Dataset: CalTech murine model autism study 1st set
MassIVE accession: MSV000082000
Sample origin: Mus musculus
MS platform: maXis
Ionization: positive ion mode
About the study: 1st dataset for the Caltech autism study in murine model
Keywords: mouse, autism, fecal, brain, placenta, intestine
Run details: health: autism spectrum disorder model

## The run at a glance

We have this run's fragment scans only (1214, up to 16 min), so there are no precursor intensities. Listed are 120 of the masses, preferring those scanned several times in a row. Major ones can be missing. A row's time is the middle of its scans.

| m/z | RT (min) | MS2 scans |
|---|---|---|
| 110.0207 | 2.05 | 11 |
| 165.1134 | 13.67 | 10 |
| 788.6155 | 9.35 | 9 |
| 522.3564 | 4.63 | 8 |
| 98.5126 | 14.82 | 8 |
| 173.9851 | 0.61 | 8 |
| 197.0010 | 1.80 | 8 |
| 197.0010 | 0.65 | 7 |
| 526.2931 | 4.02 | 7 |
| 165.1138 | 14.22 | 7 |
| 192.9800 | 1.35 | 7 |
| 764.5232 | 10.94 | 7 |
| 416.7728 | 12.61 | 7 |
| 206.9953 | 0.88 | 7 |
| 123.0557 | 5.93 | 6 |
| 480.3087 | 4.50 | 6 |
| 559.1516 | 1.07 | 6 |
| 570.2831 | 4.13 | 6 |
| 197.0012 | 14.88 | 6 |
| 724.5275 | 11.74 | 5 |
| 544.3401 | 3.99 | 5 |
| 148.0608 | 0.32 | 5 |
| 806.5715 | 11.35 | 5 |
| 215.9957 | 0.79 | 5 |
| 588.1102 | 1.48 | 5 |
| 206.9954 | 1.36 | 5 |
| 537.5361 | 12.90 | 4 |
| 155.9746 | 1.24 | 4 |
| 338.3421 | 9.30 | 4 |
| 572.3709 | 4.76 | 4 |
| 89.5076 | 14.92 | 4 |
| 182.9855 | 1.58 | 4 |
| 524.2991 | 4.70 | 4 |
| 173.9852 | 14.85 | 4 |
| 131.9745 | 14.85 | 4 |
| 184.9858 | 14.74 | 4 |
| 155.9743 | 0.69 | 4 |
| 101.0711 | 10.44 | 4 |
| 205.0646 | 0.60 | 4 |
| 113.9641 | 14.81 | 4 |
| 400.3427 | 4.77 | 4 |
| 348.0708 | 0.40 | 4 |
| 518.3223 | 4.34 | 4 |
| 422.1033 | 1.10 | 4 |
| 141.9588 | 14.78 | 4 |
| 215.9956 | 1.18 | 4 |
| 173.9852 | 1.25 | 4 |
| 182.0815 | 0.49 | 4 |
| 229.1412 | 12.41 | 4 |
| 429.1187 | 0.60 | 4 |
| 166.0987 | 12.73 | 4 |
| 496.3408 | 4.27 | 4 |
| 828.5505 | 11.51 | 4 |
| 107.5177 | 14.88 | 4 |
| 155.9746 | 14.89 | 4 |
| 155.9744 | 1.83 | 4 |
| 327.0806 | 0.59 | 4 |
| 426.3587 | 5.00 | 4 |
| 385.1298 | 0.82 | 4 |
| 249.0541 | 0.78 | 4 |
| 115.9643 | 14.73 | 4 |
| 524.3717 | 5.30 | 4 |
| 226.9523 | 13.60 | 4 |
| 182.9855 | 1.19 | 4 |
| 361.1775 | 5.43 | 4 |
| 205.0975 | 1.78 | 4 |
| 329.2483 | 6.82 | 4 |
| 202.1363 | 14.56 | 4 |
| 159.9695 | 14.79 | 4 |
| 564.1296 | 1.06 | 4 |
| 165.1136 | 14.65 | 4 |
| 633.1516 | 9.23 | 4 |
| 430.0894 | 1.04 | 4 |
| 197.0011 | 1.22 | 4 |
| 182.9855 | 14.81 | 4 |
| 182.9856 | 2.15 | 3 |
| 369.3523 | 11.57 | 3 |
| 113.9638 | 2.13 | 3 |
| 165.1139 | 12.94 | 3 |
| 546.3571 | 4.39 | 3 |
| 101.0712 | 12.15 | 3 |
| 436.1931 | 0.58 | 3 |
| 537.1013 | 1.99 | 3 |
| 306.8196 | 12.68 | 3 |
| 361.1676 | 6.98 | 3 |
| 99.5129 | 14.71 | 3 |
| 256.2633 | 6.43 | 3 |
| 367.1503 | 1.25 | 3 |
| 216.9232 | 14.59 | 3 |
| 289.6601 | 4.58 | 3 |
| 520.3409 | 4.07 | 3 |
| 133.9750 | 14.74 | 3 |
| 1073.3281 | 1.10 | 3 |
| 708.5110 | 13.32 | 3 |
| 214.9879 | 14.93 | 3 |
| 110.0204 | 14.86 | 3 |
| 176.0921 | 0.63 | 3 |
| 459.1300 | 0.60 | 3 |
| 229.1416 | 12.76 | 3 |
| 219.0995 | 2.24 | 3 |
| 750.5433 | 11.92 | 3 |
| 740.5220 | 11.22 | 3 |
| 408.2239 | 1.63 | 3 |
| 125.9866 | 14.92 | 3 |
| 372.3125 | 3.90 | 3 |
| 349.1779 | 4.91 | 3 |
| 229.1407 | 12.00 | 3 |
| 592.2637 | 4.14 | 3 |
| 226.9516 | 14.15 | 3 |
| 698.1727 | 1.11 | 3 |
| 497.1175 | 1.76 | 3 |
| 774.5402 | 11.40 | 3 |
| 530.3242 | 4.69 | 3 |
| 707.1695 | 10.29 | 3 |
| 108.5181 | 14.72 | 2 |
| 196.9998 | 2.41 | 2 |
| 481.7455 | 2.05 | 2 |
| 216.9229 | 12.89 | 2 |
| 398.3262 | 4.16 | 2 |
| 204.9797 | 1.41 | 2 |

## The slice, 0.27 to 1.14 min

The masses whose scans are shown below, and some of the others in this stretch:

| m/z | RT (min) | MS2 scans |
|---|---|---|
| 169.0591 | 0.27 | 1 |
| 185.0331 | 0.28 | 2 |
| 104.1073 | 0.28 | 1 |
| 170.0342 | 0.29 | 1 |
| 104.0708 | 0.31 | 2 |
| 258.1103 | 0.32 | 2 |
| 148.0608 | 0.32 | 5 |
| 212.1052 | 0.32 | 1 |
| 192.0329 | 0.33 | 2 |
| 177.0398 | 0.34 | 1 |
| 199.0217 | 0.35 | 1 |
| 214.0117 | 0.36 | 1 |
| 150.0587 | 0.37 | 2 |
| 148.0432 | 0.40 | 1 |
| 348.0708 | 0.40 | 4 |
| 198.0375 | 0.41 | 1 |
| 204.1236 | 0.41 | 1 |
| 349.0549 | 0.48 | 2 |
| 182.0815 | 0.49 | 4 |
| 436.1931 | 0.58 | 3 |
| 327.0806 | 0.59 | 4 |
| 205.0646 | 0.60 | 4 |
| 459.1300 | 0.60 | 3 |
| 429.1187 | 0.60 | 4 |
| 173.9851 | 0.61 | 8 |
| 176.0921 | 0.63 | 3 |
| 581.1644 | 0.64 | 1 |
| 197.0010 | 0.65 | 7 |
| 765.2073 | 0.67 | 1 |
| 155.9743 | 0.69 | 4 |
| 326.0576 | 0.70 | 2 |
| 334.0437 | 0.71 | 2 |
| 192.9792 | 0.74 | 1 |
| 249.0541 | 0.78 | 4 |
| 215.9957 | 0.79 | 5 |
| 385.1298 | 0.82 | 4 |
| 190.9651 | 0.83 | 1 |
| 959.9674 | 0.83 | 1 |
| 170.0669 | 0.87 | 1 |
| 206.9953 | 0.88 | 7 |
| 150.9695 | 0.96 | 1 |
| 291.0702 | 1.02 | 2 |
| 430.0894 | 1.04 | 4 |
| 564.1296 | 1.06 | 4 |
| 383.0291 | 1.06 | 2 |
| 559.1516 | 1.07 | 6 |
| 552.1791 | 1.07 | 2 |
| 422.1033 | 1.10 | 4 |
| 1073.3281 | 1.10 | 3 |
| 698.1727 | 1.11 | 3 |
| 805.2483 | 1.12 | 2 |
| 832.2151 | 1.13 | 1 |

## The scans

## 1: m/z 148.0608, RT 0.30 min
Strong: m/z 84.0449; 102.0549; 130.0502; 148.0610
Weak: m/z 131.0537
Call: [M+H]+ of C5H9NO4: glutamic acid, NC(CCC(=O)O)C(=O)O. Likely class: Carboxylic acids and derivatives.
Assigned peaks:
  m/z 84.0449 C4H6NO+ loss of CH2O2 + H2O
  m/z 102.0549 C4H8NO2+ loss of CH2O2
  m/z 130.0502 C5H8NO3+ loss of H2O
  m/z 148.0610 C5H10NO4+ (precursor)
Structure candidates for C5H9NO4 [M+H]+, most likely first:
  glutamic acid, NC(CCC(=O)O)C(=O)O (0.92)
  not listed (0.08)

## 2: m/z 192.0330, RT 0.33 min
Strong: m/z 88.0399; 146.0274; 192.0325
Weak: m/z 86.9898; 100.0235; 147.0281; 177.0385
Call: C6H10NO4S+; most likely C6H9NO4S as [M+H]+. No structure assigned. Likely class: Carboxylic acids and derivatives.
Assigned peaks:
  m/z 86.9898 C3H3OS+
  m/z 88.0399 C3H6NO2+
  m/z 146.0274 C5H8NO2S+ loss of CH2O2
  m/z 192.0325 C6H10NO4S+ (precursor)
Structure candidates for C6H9NO4S [M+H]+, most likely first:
  2-methyl-1,3-thiazolidine-2,4-dicarboxylic acid, CC1(C(=O)O)NC(C(=O)O)CS1 (0.50)
  2-(carboxymethyl)-1,3-thiazolidine-4-carboxylic acid, O=C(O)CC1NC(C(=O)O)CS1 (0.08)
  2-methyl-1,3-thiazolidine-2,5-dicarboxylic acid, CC1(C(=O)O)NCC(C(=O)O)S1 (0.05)
  thiomorpholine-3,5-dicarboxylic acid, O=C(O)C1CSCC(C(=O)O)N1 (0.04)
  not listed (0.33)

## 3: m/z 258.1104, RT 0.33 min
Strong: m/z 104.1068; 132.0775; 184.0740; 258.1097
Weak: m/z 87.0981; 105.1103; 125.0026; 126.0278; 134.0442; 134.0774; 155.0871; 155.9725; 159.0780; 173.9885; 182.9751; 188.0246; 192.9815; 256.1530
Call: The ion is C8H21NO6P+. Likely class: Glycerophospholipids.
Assigned peaks:
  m/z 104.1068 C5H14NO+
  m/z 184.0740 C5H15NO4P+ loss of C3H6O2
  m/z 258.1097 C8H21NO6P+ (precursor)

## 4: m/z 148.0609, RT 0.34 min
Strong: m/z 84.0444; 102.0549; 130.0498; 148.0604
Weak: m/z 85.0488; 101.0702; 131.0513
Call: [M+H]+ of C5H9NO4: glutamic acid, NC(CCC(=O)O)C(=O)O. Likely class: Carboxylic acids and derivatives.
Assigned peaks:
  m/z 84.0444 C4H6NO+ loss of CH2O2 + H2O
  m/z 102.0549 C4H8NO2+ loss of CH2O2
  m/z 130.0498 C5H8NO3+ loss of H2O
  m/z 148.0604 C5H10NO4+ (precursor)
Structure candidates for C5H9NO4 [M+H]+, most likely first:
  glutamic acid, NC(CCC(=O)O)C(=O)O (0.92)
  not listed (0.08)

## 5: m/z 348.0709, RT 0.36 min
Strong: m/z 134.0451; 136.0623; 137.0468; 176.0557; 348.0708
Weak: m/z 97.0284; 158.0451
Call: adenosine 5'-monophosphate, Nc1ncnc2c1ncn2C1OC(COP(=O)(O)O)C(O)C1O or a close isomer (C10H14N5O7P, [M+H]+). Likely class: Purine nucleotides.
Assigned peaks:
  m/z 97.0284 C5H5O2+
  m/z 348.0708 C10H15N5O7P+ (precursor)
Structure candidates for C10H14N5O7P [M+H]+, most likely first:
  adenosine 5'-monophosphate, Nc1ncnc2c1ncn2C1OC(COP(=O)(O)O)C(O)C1O (0.38)
  2'-Adenylic acid, Nc1ncnc2c1ncn2C1OC(CO)C(O)C1OP(=O)(O)O (0.06)
  3'-AMP, Nc1ncnc2c1ncn2C1OC(CO)C(OP(=O)(O)O)C1O (0.05)
  Nc1ncnc2c1ncn2C1(O)OCC(OCP(=O)(O)O)C1O (0.04)
  7-(5-O-phosphono-ribofuranosyl)-7H-purin-2-amine, N=c1nc2ncn(C3OC(COP(=O)(O)O)C(O)C3O)c2c[nH]1 (0.04)
  not listed (0.43)

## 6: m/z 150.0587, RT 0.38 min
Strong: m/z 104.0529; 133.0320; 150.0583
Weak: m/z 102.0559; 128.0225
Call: [M+H]+ of C5H11NO2S: Methionine, CSCCC(N)C(=O)O. Likely class: Carboxylic acids and derivatives.
Assigned peaks:
  m/z 104.0529 C4H10NS+ loss of CH2O2
  m/z 133.0320 C5H9O2S+ loss of NH3
  m/z 150.0583 C5H12NO2S+ (precursor)
Structure candidates for C5H11NO2S [M+H]+, most likely first:
  Methionine, CSCCC(N)C(=O)O (0.91)
  not listed (0.09)

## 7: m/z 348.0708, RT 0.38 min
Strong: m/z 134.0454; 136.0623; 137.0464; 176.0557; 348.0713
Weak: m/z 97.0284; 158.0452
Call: adenosine 5'-monophosphate, Nc1ncnc2c1ncn2C1OC(COP(=O)(O)O)C(O)C1O or a close isomer (C10H14N5O7P, [M+H]+). Likely class: Purine nucleotides.
Assigned peaks:
  m/z 97.0284 C5H5O2+
  m/z 348.0713 C10H15N5O7P+ (precursor)
Structure candidates for C10H14N5O7P [M+H]+, most likely first:
  adenosine 5'-monophosphate, Nc1ncnc2c1ncn2C1OC(COP(=O)(O)O)C(O)C1O (0.38)
  2'-Adenylic acid, Nc1ncnc2c1ncn2C1OC(CO)C(O)C1OP(=O)(O)O (0.06)
  3'-AMP, Nc1ncnc2c1ncn2C1OC(CO)C(OP(=O)(O)O)C1O (0.05)
  Nc1ncnc2c1ncn2C1(O)OCC(OCP(=O)(O)O)C1O (0.04)
  7-(5-O-phosphono-ribofuranosyl)-7H-purin-2-amine, N=c1nc2ncn(C3OC(COP(=O)(O)O)C(O)C3O)c2c[nH]1 (0.04)
  not listed (0.43)

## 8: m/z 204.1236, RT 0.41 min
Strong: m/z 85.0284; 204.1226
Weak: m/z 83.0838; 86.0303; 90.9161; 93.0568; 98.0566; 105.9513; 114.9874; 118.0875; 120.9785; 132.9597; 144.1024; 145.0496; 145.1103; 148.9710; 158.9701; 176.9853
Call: The ion is C9H18NO4+.
Assigned peaks:
  m/z 85.0284 C4H5O2+
  m/z 144.1024 C7H14NO2+ loss of C2H4O2
  m/z 145.0496 C6H9O4+ loss of C3H9N
  m/z 204.1226 C9H18NO4+ (precursor)

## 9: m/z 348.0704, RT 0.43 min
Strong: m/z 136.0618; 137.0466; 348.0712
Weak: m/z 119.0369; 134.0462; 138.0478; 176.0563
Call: adenosine 5'-monophosphate, Nc1ncnc2c1ncn2C1OC(COP(=O)(O)O)C(O)C1O or a close isomer (C10H14N5O7P, [M+H]+). Likely class: Purine nucleotides.
Assigned peaks:
  m/z 176.0563 C7H6N5O+
  m/z 348.0712 C10H15N5O7P+ (precursor)
Structure candidates for C10H14N5O7P [M+H]+, most likely first:
  adenosine 5'-monophosphate, Nc1ncnc2c1ncn2C1OC(COP(=O)(O)O)C(O)C1O (0.38)
  2'-Adenylic acid, Nc1ncnc2c1ncn2C1OC(CO)C(O)C1OP(=O)(O)O (0.06)
  3'-AMP, Nc1ncnc2c1ncn2C1OC(CO)C(OP(=O)(O)O)C1O (0.05)
  Nc1ncnc2c1ncn2C1(O)OCC(OCP(=O)(O)O)C1O (0.04)
  7-(5-O-phosphono-ribofuranosyl)-7H-purin-2-amine, N=c1nc2ncn(C3OC(COP(=O)(O)O)C(O)C3O)c2c[nH]1 (0.04)
  not listed (0.43)

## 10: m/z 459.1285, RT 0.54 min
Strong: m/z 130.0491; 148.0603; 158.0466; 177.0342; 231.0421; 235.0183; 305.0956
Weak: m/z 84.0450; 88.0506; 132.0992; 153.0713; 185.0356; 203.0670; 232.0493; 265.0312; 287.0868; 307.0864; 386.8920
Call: Likely metal adduct ion.

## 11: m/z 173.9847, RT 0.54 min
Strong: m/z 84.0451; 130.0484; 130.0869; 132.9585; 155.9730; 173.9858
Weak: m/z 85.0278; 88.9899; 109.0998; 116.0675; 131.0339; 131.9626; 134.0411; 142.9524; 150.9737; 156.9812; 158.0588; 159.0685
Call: Best ion formula, uncertain: C5H4NO4S+. A better scan would help confirm this.

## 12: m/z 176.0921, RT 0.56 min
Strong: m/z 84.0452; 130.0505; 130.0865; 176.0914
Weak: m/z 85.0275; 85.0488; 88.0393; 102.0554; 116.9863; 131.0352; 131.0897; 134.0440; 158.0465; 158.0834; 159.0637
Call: [M+H]+ of C7H13NO4, probably Poly(gamma-ethyl L-glutamate), CCOC(=O)CCC(N)C(=O)O. Likely class: Carboxylic acids and derivatives.
Assigned peaks:
  m/z 84.0452 C4H6NO+ loss of C3H8O3
  m/z 85.0275 C4H5O2+ loss of C3H9NO2
  m/z 88.0393 C3H6NO2+ loss of C4H8O2
  m/z 102.0554 C4H8NO2+ (*CCC(N)C(=O)O)
  m/z 130.0505 C5H8NO3+ loss of C2H6O
  m/z 130.0865 C6H12NO2+ loss of CH2O2
  m/z 134.0440 C4H8NO4+ loss of C3H6
  m/z 159.0637 C7H11O4+ loss of NH3
  m/z 176.0914 C7H14NO4+ (precursor)
Structure candidates for C7H13NO4 [M+H]+, most likely first:
  Poly(gamma-ethyl L-glutamate), CCOC(=O)CCC(N)C(=O)O (0.74)
  not listed (0.26)

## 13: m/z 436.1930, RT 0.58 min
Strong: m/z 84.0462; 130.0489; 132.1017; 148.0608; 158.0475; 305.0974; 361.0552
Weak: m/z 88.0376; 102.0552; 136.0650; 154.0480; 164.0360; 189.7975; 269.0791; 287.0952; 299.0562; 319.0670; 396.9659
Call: Low-mass fragments fit 130.0489 C5H8NO3+, 102.0552 C4H8NO2+. No formula scored well. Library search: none.

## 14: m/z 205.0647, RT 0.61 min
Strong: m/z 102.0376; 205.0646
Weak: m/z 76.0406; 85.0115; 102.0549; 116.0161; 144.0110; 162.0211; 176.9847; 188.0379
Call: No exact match. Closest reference: Cys-gly, NC(CS)C(=O)NCC(=O)O ([M+H]+ 179.0485), shifted by +26.0157 (+C2H2). 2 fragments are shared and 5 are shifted. Ion C7H13N2O3S+, neutral C7H12N2O3S. Likely change: C2H2 more (two carbons and a double bond). The scaffold is a hypothesis.
Assigned peaks:
  m/z 85.0115 C4H5S+
  m/z 102.0376 C4H8NS+
  m/z 102.0549 C4H8NO2+
  m/z 116.0161 C4H6NOS+ loss of C3H7NO2
  m/z 144.0110 C5H6NO2S+ loss of C2H7NO
  m/z 162.0211 C5H8NO3S+ loss of C2H5N
  m/z 188.0379 C7H10NO3S+ loss of NH3
  m/z 205.0646 C7H13N2O3S+ (precursor)

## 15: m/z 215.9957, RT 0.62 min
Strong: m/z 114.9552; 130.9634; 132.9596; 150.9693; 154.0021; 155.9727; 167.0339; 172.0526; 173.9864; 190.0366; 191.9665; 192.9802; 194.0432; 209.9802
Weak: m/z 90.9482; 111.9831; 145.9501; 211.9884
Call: Best ion formula, uncertain: C7H6NO5S+. Much of the strong signal is not assigned to this ion.

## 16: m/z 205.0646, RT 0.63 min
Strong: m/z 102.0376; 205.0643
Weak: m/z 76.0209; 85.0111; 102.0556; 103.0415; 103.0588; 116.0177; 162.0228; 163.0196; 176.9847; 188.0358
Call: C7H13N2O3S+; most likely C7H12N2O3S as [M+H]+. No structure assigned. Likely class: Carboxylic acids and derivatives.
Assigned peaks:
  m/z 76.0209 C2H6NS+
  m/z 85.0111 C4H5S+
  m/z 102.0376 C4H8NS+
  m/z 102.0556 C4H8NO2+
  m/z 188.0358 C7H10NO3S+ loss of NH3
  m/z 205.0643 C7H13N2O3S+ (precursor)
Structure candidates for C7H12N2O3S [M+H]+, most likely first:
  2-[(2-methyl-1,3-thiazolidine-4-carbonyl)amino]acetic acid, CC1NC(C(=O)NCC(=O)O)CS1 (0.24)
  C=CSCC(N)C(=O)NCC(=O)O (in silico) (0.04)
  not listed (0.72)

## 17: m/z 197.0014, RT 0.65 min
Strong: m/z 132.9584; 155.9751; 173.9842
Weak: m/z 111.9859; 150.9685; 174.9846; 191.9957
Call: Likely inorganic or metal-containing ion.

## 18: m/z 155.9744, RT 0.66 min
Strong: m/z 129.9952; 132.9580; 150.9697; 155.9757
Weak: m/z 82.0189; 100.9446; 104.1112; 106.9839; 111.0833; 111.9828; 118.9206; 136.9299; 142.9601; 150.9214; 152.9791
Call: Likely inorganic or metal-containing ion. A better scan would help confirm this.

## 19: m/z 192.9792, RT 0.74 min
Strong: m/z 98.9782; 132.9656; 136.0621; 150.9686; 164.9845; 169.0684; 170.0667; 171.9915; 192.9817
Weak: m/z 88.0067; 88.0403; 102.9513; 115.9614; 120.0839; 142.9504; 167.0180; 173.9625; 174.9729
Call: Losses from the precursor: CO to 164.9845, C2H2O to 150.9686. No formula scored well. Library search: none.

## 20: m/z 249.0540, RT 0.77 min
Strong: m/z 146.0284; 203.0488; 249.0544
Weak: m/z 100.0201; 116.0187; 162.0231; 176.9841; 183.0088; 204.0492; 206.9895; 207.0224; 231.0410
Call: C8H13N2O5S+; most likely C8H12N2O5S as [M+H]+. No structure assigned. Likely class: Carboxylic acids and derivatives. A better scan would help confirm this.
Assigned peaks:
  m/z 100.0201 C4H6NS+
  m/z 176.9841 C5H5O5S+ loss of C3H8N2
  m/z 203.0488 C7H11N2O3S+ loss of CH2O2
  m/z 231.0410 C8H11N2O4S+ loss of H2O
  m/z 249.0544 C8H13N2O5S+ (precursor)
Structure candidates for C8H12N2O5S [M+H]+, most likely first:
  CC1(C(=O)O)NC(C(=O)NCC(=O)O)CS1 (in silico) (0.14)
  not listed (0.86)

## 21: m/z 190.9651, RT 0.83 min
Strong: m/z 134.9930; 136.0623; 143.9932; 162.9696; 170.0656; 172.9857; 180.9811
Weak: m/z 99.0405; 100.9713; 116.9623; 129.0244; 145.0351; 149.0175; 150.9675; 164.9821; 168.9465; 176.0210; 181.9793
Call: Losses from the precursor: CO to 162.9696. No formula scored well. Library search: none.

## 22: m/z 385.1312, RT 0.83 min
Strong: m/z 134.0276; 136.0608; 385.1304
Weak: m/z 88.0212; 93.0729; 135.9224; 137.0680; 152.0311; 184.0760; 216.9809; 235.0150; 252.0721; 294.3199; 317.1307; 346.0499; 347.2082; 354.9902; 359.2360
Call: [M+H]+ of C14H20N6O5S; best candidate, uncertain: S-adenosylhomocysteine, Nc1ncnc2c1ncn2C1OC(CSCCC(N)C(=O)O)C(O)C1O. Likely class: 5'-deoxyribonucleosides.
Assigned peaks:
  m/z 88.0212 C3H6NS+
  m/z 134.0276 C4H8NO2S+
  m/z 252.0721 C9H10N5O4+
  m/z 385.1304 C14H21N6O5S+ (precursor)
Structure candidates for C14H20N6O5S [M+H]+, most likely first:
  S-adenosylhomocysteine, Nc1ncnc2c1ncn2C1OC(CSCCC(N)C(=O)O)C(O)C1O (0.58)
  CNC(CSCC1OC(n2cnc3c(N)ncnc32)C(O)C1O)C(=O)O (in silico) (0.03)
  not listed (0.39)

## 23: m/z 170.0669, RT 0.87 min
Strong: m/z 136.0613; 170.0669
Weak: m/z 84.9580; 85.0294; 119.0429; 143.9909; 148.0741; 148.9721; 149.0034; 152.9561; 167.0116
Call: Best ion formula, uncertain: C5H8N5O2+. Another ion of the same compound would help confirm this.

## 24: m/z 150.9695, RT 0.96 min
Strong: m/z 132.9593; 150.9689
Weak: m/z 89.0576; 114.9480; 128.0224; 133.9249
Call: Best ion formula, uncertain: C3H3O5S+.
Assigned peaks:
  m/z 132.9593 C3HO4S+ loss of H2O
  m/z 150.9689 C3H3O5S+ (precursor)

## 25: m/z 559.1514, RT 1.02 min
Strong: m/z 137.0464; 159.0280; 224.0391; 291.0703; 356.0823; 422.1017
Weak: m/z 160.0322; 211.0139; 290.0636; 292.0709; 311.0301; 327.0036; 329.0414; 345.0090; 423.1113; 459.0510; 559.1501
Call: The ion is C20H24N8NaO10+. Likely class: Purine nucleosides.
Assigned peaks:
  m/z 459.0510 C15H12N6NaO10+
  m/z 559.1501 C20H24N8NaO10+ (precursor)

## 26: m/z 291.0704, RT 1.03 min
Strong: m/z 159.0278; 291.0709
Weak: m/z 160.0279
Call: [M+Na]+ of C10H12N4O5; best candidate, uncertain: Inosine, O=c1nc[nH]c2c1ncn2C1OC(CO)C(O)C1O. Likely class: Purine nucleosides. A better scan would help confirm this.
Structure candidates for C10H12N4O5 [M+Na]+, most likely first:
  Inosine, O=c1nc[nH]c2c1ncn2C1OC(CO)C(O)C1O (0.69)
  Allopurinol riboside, OCC1OC(n2ncc3c(O)ncnc32)C(O)C1O (0.04)
  not listed (0.27)

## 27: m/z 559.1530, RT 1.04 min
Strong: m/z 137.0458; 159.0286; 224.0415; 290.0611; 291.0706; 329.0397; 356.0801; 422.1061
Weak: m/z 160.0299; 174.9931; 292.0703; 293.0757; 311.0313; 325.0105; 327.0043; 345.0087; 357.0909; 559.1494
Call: Elutes with scan 26, and together they fit one molecule, C10H12N4O5, as [M+Na]+ there and [2M+Na]+ here. So this ion is probably C20H24N8NaO10+.
Assigned peaks:
  m/z 137.0458 C5H5N4O+
  m/z 559.1494 C20H24N8NaO10+ (precursor)

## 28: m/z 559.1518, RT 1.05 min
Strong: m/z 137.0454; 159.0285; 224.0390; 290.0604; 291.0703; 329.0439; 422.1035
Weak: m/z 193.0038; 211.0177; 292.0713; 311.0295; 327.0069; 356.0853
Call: Appears at about the same time as scan 26, and together they fit one molecule, C10H12N4O5, as [M+Na]+ there and [2M+Na]+ here. That would make the ion C20H24N8NaO10+.
Assigned peaks:
  m/z 137.0454 C5H5N4O+

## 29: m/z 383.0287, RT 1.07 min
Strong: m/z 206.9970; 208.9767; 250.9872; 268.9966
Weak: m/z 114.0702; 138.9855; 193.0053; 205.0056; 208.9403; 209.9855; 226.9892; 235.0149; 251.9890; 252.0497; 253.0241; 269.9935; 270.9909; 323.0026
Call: Losses from the precursor: C5H8O4 to 250.9872, C6H8O6 to 206.9970. No formula scored well. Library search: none.

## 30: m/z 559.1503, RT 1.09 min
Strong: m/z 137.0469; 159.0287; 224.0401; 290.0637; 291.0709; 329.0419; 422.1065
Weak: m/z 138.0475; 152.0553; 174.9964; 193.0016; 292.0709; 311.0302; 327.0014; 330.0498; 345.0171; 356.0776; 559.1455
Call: Appears at about the same time as scan 26, and together they fit one molecule, C10H12N4O5, as [M+Na]+ there and [2M+Na]+ here. That would make the ion C20H24N8NaO10+.
Assigned peaks:
  m/z 137.0469 C7H7NO2+•
  m/z 559.1455 C20H24N8NaO10+ (precursor)

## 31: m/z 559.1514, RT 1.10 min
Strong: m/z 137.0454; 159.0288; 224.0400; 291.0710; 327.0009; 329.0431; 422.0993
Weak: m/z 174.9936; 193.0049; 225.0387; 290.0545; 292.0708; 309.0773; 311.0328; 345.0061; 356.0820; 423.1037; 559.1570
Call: Elutes with scan 26, and together they fit one molecule, C10H12N4O5, as [M+Na]+ there and [2M+Na]+ here. The ion is then C20H24N8NaO10+.
Assigned peaks:
  m/z 137.0454 C5H5N4O+
  m/z 193.0049 C2H6N2NaO7+
  m/z 422.0993 C13H17N7NaO8+

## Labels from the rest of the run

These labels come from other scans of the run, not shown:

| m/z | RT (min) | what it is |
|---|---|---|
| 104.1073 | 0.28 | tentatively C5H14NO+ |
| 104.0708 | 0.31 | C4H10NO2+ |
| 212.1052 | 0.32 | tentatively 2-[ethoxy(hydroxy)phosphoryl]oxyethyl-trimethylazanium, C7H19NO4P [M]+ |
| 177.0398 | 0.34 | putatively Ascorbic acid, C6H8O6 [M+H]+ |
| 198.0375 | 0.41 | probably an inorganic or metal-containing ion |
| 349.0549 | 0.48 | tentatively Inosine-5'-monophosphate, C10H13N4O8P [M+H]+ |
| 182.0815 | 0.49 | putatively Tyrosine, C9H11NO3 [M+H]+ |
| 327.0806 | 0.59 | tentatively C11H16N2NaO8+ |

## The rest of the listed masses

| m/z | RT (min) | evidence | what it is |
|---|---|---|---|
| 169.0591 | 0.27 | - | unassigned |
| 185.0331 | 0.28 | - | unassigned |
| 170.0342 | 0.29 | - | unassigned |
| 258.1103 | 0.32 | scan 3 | C8H21NO6P+ |
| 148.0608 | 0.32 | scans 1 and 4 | glutamic acid, C5H9NO4 [M+H]+ |
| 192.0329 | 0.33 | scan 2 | probably C6H9NO4S [M+H]+ |
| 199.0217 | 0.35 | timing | probably [M+Na]+ of the molecule that gives 177.0398 (putatively Ascorbic acid) |
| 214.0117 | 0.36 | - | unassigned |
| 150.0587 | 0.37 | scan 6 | Methionine, C5H11NO2S [M+H]+ |
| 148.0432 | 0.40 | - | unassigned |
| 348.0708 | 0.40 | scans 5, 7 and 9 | adenosine 5'-monophosphate or an isomer, C10H14N5O7P [M+H]+ |
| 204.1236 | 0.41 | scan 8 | C9H18NO4+ |
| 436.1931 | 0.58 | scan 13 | unassigned |
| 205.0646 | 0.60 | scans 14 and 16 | probably C7H12N2O3S [M+H]+ |
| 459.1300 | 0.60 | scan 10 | probably a metal adduct ion |
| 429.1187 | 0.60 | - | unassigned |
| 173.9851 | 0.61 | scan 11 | tentatively C5H4NO4S+ |
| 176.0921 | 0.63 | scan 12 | likely Poly(gamma-ethyl L-glutamate), C7H13NO4 [M+H]+ |
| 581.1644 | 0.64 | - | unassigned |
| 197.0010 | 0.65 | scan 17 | probably an inorganic or metal-containing ion |
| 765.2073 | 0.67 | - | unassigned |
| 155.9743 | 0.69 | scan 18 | probably an inorganic or metal-containing ion |
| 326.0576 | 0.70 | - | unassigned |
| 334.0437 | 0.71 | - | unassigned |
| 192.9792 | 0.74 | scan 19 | unassigned |
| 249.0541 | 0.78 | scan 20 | probably C8H12N2O5S [M+H]+ |
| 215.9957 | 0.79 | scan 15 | tentatively C7H6NO5S+ (the spectrum may be mixed) |
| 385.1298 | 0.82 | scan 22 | tentatively S-adenosylhomocysteine, C14H20N6O5S [M+H]+ |
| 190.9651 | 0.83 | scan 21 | unassigned |
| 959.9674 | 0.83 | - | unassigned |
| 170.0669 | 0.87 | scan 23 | tentatively C5H8N5O2+ |
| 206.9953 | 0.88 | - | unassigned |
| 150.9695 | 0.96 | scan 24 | tentatively C3H3O5S+ |
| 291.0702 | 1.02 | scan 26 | tentatively Inosine, C10H12N4O5 [M+Na]+ |
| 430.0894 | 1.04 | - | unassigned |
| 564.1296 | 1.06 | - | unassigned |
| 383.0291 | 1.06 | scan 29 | unassigned |
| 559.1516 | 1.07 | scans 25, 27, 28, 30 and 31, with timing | probably [2M+Na]+ of the molecule that gives 291.0702 (tentatively Inosine) |
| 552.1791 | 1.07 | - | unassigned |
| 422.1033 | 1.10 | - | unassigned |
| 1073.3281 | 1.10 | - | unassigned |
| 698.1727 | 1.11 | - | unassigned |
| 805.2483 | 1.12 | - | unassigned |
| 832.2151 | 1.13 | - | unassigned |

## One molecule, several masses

- At 0.34 min, 2 masses probably come from one molecule, putatively Ascorbic acid (C6H8O6): 177.0398 [M+H]+ and 199.0217 [M+Na]+.
- At 1.02 min, 2 masses probably come from one molecule, tentatively Inosine (C10H12N4O5): 291.0702 [M+Na]+ and 559.1516 [2M+Na]+.